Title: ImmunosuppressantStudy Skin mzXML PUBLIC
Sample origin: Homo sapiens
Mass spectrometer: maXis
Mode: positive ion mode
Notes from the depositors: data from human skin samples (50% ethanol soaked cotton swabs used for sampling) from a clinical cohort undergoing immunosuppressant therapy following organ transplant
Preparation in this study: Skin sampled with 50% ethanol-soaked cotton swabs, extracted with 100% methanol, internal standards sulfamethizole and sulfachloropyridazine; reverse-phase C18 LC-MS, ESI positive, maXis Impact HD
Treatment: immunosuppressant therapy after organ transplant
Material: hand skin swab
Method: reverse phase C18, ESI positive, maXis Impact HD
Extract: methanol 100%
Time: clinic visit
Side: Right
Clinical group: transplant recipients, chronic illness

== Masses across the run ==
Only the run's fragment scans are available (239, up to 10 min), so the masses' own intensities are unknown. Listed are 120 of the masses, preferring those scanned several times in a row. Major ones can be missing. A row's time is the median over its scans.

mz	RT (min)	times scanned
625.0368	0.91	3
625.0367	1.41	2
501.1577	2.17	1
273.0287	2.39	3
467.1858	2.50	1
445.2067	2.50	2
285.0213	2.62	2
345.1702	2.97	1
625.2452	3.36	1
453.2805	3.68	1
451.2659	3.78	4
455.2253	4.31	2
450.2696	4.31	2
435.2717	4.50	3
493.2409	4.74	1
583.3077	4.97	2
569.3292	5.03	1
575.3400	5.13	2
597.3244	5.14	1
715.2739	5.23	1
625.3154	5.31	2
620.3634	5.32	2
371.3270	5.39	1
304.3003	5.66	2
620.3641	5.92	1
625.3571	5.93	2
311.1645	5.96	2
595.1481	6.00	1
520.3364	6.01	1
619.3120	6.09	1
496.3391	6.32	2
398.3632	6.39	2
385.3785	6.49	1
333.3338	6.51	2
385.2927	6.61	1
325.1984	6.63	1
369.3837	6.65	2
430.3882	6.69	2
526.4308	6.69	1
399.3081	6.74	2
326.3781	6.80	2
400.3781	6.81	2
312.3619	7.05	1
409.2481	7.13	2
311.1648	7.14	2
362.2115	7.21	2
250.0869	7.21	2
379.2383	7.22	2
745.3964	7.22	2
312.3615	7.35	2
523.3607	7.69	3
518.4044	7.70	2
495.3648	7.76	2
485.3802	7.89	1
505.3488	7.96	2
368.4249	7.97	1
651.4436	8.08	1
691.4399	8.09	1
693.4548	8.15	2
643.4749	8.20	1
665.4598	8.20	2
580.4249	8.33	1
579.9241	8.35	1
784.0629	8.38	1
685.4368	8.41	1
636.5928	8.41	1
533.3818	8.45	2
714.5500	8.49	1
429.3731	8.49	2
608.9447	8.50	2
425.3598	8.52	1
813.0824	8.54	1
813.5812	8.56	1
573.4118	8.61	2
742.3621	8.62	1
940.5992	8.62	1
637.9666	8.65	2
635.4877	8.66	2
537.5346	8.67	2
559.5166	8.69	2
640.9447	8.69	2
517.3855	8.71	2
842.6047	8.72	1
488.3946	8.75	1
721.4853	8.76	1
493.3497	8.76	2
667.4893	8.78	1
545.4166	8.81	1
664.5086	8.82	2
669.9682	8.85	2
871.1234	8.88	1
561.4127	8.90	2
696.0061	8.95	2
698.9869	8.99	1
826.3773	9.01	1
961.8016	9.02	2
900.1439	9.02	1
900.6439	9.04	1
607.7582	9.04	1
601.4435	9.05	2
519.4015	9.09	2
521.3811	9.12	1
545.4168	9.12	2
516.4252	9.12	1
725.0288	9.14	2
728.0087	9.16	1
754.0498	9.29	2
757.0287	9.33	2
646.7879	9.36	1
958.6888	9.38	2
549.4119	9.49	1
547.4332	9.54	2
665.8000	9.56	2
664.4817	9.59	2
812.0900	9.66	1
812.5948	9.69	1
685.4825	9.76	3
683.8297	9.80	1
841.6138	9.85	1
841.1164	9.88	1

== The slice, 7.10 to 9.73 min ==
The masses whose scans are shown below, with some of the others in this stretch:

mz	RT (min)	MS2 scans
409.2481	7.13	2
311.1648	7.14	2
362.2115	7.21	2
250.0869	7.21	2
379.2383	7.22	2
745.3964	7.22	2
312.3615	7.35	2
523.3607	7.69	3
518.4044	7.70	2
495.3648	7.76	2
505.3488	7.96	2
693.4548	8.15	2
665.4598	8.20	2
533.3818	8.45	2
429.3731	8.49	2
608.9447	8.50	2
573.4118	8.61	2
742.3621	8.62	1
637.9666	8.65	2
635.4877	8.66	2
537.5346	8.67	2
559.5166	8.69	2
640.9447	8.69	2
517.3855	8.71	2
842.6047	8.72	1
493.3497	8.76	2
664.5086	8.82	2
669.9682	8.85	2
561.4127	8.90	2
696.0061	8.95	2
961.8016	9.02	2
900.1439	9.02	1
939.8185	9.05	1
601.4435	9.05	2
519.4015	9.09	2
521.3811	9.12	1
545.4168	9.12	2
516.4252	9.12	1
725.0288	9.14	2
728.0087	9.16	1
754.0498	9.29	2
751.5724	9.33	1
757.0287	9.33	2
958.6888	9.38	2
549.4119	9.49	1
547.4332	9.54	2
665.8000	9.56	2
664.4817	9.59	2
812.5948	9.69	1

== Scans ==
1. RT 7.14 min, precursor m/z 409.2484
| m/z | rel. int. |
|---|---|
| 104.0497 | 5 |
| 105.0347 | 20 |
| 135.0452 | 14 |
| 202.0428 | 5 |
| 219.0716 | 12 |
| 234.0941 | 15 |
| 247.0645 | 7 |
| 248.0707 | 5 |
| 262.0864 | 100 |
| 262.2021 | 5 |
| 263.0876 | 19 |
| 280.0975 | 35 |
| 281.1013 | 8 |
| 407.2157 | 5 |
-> Ion formula probably C25H33N2O3+. This ion alone may not settle the call. Much of the strong signal is not assigned to this ion.

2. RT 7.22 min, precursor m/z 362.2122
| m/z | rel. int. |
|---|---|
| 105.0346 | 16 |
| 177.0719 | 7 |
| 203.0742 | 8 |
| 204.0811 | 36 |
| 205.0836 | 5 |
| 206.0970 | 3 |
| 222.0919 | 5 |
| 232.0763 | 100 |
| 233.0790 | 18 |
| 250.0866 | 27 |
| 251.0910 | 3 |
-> C24H27NO2, seen as [M+H]+. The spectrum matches Octocrylene, C(CCC)C(CC)COC(=O)C(C#N)=C(c1ccccc1)c1ccccc1 (MSI level 2).
Peak assignments:
- 204.0811 C15H10N+ (C9H18O2 lost)
- 206.0970 C15H12N+ (C9H16O2 lost)
- 232.0763 C16H10NO+ (C8H18O lost)
- 250.0866 C16H12NO2+ (C8H16 lost)

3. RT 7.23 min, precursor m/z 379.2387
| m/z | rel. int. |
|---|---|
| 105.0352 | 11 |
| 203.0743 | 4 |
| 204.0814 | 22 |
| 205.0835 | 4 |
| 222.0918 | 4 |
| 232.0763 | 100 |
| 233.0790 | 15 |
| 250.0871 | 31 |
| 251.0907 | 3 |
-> Elutes with scan 2, and together they fit one molecule, C24H27NO2, as [M+H]+ there and [M+NH4]+ here. [M+NH4]+ of C24H27NO2; best candidate, uncertain: Octocrylene, CCCCC(CC)COC(=O)C(C#N)=C(c1ccccc1)c1ccccc1. Much of the strong signal is not assigned to this ion.

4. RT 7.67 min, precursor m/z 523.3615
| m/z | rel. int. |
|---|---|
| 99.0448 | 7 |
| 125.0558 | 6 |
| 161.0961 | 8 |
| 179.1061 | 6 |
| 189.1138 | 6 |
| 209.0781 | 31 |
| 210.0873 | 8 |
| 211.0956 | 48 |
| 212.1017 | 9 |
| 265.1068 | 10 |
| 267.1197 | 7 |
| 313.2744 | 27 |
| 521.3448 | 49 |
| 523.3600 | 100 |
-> Composition C28H52NaO7+; not identified further.
Peak assignments:
- 99.0448 C5H7O2+
- 161.0961 C11H13O+
- 179.1061 C11H15O2+
- 209.0781 C9H14NaO4+
- 267.1197 C12H20NaO5+
- 313.2744 C19H37O3+
- 523.3600 C28H52NaO7+ precursor

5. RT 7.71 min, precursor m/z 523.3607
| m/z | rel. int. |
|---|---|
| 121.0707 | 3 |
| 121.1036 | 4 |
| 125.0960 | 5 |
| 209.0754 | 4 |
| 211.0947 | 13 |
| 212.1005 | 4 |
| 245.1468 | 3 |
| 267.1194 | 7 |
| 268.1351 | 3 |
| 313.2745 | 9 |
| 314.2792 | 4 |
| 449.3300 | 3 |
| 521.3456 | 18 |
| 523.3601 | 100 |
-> Composition C28H52NaO7+; not identified further. This scan alone may not settle the call.

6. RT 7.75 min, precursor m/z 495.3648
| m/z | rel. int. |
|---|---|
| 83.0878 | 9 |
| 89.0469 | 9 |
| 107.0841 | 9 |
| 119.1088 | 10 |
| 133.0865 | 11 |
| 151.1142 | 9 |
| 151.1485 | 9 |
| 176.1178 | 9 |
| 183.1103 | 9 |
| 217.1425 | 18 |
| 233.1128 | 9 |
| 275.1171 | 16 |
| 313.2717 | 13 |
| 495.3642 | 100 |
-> Ion formula probably C27H52NaO6+. This ion alone may not settle the call.

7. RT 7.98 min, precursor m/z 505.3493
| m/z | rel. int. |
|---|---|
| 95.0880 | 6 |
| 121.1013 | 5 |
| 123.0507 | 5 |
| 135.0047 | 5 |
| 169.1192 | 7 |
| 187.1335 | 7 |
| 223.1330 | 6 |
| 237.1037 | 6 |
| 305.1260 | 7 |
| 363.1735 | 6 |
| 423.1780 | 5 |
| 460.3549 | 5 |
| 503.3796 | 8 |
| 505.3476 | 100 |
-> Ion formula probably C28H50NaO6+. This scan alone may not settle the call.

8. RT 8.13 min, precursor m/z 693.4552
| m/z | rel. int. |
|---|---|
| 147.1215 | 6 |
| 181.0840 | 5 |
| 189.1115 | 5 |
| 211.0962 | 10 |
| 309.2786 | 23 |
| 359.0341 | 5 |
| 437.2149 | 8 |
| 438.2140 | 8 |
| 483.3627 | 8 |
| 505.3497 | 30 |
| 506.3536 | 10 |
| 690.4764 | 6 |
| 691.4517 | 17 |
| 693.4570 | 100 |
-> Composition C37H66NaO10+; not identified further. This scan alone may not settle the call.

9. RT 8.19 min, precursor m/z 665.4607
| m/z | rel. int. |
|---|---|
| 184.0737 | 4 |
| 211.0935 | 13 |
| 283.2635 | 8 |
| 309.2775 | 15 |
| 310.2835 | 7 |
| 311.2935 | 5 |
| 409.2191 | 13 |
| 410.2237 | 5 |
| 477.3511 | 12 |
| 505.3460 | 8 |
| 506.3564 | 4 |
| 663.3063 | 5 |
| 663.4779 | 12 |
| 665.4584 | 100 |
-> Ion formula probably C36H66NaO9+.

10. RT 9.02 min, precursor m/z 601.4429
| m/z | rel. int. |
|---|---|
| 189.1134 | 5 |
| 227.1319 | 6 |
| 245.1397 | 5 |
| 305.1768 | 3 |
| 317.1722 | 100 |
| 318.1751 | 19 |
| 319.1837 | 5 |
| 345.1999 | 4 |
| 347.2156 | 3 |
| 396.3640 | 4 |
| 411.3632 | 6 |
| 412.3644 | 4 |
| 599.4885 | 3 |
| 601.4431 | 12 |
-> Ion formula probably C37H61O6+. This scan alone may not settle the call.

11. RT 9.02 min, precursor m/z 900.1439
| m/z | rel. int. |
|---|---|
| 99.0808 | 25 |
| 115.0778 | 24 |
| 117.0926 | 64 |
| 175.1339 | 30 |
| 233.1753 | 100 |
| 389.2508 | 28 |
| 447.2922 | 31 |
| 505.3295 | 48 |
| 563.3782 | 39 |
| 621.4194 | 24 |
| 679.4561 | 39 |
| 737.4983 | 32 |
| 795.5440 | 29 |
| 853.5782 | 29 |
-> By mass alone: 99.0808 C6H11O+.

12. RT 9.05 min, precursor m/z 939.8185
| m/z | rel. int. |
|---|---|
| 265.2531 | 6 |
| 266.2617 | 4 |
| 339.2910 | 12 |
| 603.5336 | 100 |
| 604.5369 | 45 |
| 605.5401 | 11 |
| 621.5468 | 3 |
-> Ion formula probably C57H111O9+. This ion alone may not settle the call. Much of the strong signal is not assigned to this ion.

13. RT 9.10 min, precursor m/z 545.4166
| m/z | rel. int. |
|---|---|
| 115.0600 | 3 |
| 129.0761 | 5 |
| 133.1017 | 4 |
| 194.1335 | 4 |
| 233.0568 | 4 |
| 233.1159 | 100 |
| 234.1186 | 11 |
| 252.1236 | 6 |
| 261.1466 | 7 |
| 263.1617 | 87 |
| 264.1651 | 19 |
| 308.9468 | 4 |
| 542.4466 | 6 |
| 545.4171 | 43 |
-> Ion formula probably C34H57O5+. This scan alone may not settle the call.

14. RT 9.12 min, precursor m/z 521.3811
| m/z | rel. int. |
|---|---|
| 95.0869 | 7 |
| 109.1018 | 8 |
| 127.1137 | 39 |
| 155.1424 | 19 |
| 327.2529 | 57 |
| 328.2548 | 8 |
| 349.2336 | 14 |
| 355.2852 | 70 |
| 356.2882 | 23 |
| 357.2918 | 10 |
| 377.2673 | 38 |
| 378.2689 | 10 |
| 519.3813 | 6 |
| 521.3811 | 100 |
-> Ion formula probably C29H54NaO6+.
Peak assignments:
- 109.1018 C8H13+
- 155.1424 C10H19O+
- 349.2336 C19H34NaO4+ (C10H20O2 lost)
- 355.2852 C21H39O4+ (C8H15NaO2 lost)
- 377.2673 C21H38NaO4+ (C8H16O2 lost)
- 521.3811 C29H54NaO6+ precursor

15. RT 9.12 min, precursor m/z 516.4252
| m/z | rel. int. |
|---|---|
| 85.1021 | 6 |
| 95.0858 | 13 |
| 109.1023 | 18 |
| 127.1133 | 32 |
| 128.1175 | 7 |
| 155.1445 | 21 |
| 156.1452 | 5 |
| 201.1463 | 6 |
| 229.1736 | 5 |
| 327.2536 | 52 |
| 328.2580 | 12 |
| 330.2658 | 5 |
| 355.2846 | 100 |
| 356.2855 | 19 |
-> C29H58NO6+; most likely C29H54O6 as [M+NH4]+. No structure assigned. Likely class: Glycerolipids. This scan alone may not settle the call.
Peak assignments:
- 85.1021 C6H13+
- 95.0858 C7H11+
- 327.2536 C19H35O4+ (C10H23NO2 lost)
- 330.2658 C18H36NO4+ (C11H22O2 lost)
- 355.2846 C21H39O4+ (C8H19NO2 lost)

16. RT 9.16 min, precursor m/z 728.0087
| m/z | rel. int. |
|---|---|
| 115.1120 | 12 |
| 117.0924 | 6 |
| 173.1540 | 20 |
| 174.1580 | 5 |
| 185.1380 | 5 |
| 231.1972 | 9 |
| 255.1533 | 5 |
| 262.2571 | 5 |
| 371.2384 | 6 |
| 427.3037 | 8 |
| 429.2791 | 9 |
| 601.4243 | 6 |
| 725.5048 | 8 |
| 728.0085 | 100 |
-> By mass alone: 115.1120 C7H15O+.

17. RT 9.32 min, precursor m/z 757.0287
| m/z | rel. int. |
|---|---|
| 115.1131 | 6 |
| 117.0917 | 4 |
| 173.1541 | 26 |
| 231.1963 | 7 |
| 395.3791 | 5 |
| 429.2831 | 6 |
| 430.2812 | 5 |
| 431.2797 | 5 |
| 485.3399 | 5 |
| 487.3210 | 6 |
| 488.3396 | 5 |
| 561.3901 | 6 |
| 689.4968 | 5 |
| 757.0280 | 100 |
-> By mass alone: 173.1541 C10H21O2+, 117.0917 C6H13O2+.

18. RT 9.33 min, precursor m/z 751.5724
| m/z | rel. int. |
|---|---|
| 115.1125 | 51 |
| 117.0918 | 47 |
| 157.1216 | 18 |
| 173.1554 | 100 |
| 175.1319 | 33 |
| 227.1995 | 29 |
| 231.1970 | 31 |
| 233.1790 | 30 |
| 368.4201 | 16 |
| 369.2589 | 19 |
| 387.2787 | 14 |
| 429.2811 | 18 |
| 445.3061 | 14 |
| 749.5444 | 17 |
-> By mass alone: 117.0918 C6H13O2+, 115.1125 C7H15O+.

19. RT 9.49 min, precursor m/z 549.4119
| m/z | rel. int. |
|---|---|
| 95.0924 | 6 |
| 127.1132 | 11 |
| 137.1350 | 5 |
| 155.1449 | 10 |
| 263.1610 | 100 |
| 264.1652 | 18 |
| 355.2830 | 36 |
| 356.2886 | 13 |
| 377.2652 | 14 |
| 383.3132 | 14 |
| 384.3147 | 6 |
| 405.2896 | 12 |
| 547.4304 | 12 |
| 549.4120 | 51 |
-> Ion formula probably C31H58NaO6+.
Peak assignments:
- 263.1610 C14H24NaO3+
- 377.2652 C21H38NaO4+ (C10H20O2 lost)
- 549.4120 C31H58NaO6+ precursor

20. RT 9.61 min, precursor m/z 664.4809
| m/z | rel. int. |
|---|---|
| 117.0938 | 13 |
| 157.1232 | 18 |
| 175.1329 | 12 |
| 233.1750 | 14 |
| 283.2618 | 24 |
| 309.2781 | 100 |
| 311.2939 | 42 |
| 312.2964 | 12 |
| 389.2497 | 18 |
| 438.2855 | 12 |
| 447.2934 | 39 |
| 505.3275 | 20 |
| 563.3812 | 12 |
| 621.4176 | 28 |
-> By mass alone: 157.1232 C9H17O2+.

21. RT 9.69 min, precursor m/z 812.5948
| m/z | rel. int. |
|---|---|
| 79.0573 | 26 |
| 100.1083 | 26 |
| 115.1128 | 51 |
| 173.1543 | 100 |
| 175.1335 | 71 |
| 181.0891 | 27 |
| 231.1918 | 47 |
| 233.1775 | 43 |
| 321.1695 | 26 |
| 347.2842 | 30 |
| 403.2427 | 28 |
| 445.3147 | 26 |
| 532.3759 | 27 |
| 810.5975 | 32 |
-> By mass alone: 173.1543 C10H21O2+, 115.1128 C7H15O+.

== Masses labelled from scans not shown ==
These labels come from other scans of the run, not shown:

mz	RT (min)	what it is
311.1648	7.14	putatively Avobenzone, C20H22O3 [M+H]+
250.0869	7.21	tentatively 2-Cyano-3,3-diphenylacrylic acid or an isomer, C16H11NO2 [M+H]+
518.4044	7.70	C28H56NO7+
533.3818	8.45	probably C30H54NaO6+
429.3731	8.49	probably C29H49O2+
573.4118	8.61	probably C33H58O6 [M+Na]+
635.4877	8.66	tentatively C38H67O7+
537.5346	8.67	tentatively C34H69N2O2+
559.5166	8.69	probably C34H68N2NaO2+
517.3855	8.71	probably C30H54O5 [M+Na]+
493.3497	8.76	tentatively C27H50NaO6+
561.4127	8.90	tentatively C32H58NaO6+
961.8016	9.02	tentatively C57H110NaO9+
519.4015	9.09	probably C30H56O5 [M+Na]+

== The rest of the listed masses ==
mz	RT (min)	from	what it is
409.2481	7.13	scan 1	tentatively C25H33N2O3+ (the spectrum may be mixed)
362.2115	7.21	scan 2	putatively Octocrylene, C24H27NO2 [M+H]+, usually a lab contaminant
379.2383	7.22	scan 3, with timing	probably [M+NH4]+ of the molecule that gives 362.2115 (putatively Octocrylene), usually a lab contaminant
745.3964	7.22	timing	probably [2M+Na]+ of the molecule that gives 362.2115 (putatively Octocrylene), usually a lab contaminant
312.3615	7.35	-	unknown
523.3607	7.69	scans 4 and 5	C28H52NaO7+
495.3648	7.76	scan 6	tentatively C27H52NaO6+
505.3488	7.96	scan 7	tentatively C28H50NaO6+
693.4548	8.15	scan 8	probably C37H66NaO10+
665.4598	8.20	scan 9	tentatively C36H66NaO9+
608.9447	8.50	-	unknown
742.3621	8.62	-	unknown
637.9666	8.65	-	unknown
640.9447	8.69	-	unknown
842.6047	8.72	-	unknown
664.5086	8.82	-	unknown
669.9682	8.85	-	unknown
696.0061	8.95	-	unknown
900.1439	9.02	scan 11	unknown
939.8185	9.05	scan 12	tentatively C57H111O9+ (the spectrum may be mixed)
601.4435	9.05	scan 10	tentatively C37H61O6+
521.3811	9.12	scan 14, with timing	probably [M+Na]+ of the molecule that gives 516.4252 (C29H54O6)
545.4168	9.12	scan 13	tentatively C34H57O5+
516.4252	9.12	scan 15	probably C29H54O6 [M+NH4]+
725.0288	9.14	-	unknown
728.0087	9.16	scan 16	unknown
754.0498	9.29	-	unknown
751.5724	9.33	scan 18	unknown
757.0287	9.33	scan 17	unknown
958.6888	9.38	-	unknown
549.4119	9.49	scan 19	tentatively C31H58NaO6+
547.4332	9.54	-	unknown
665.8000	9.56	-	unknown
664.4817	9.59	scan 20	unknown
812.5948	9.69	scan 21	unknown

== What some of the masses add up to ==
- At 7.21 min, 3 masses probably come from one molecule, putatively Octocrylene (C24H27NO2), usually a lab contaminant: 362.2115 [M+H]+, 379.2383 [M+NH4]+ and 745.3964 [2M+Na]+.
- At 9.12 min, 2 masses probably come from one molecule, C29H54O6: 516.4252 [M+NH4]+ and 521.3811 [M+Na]+.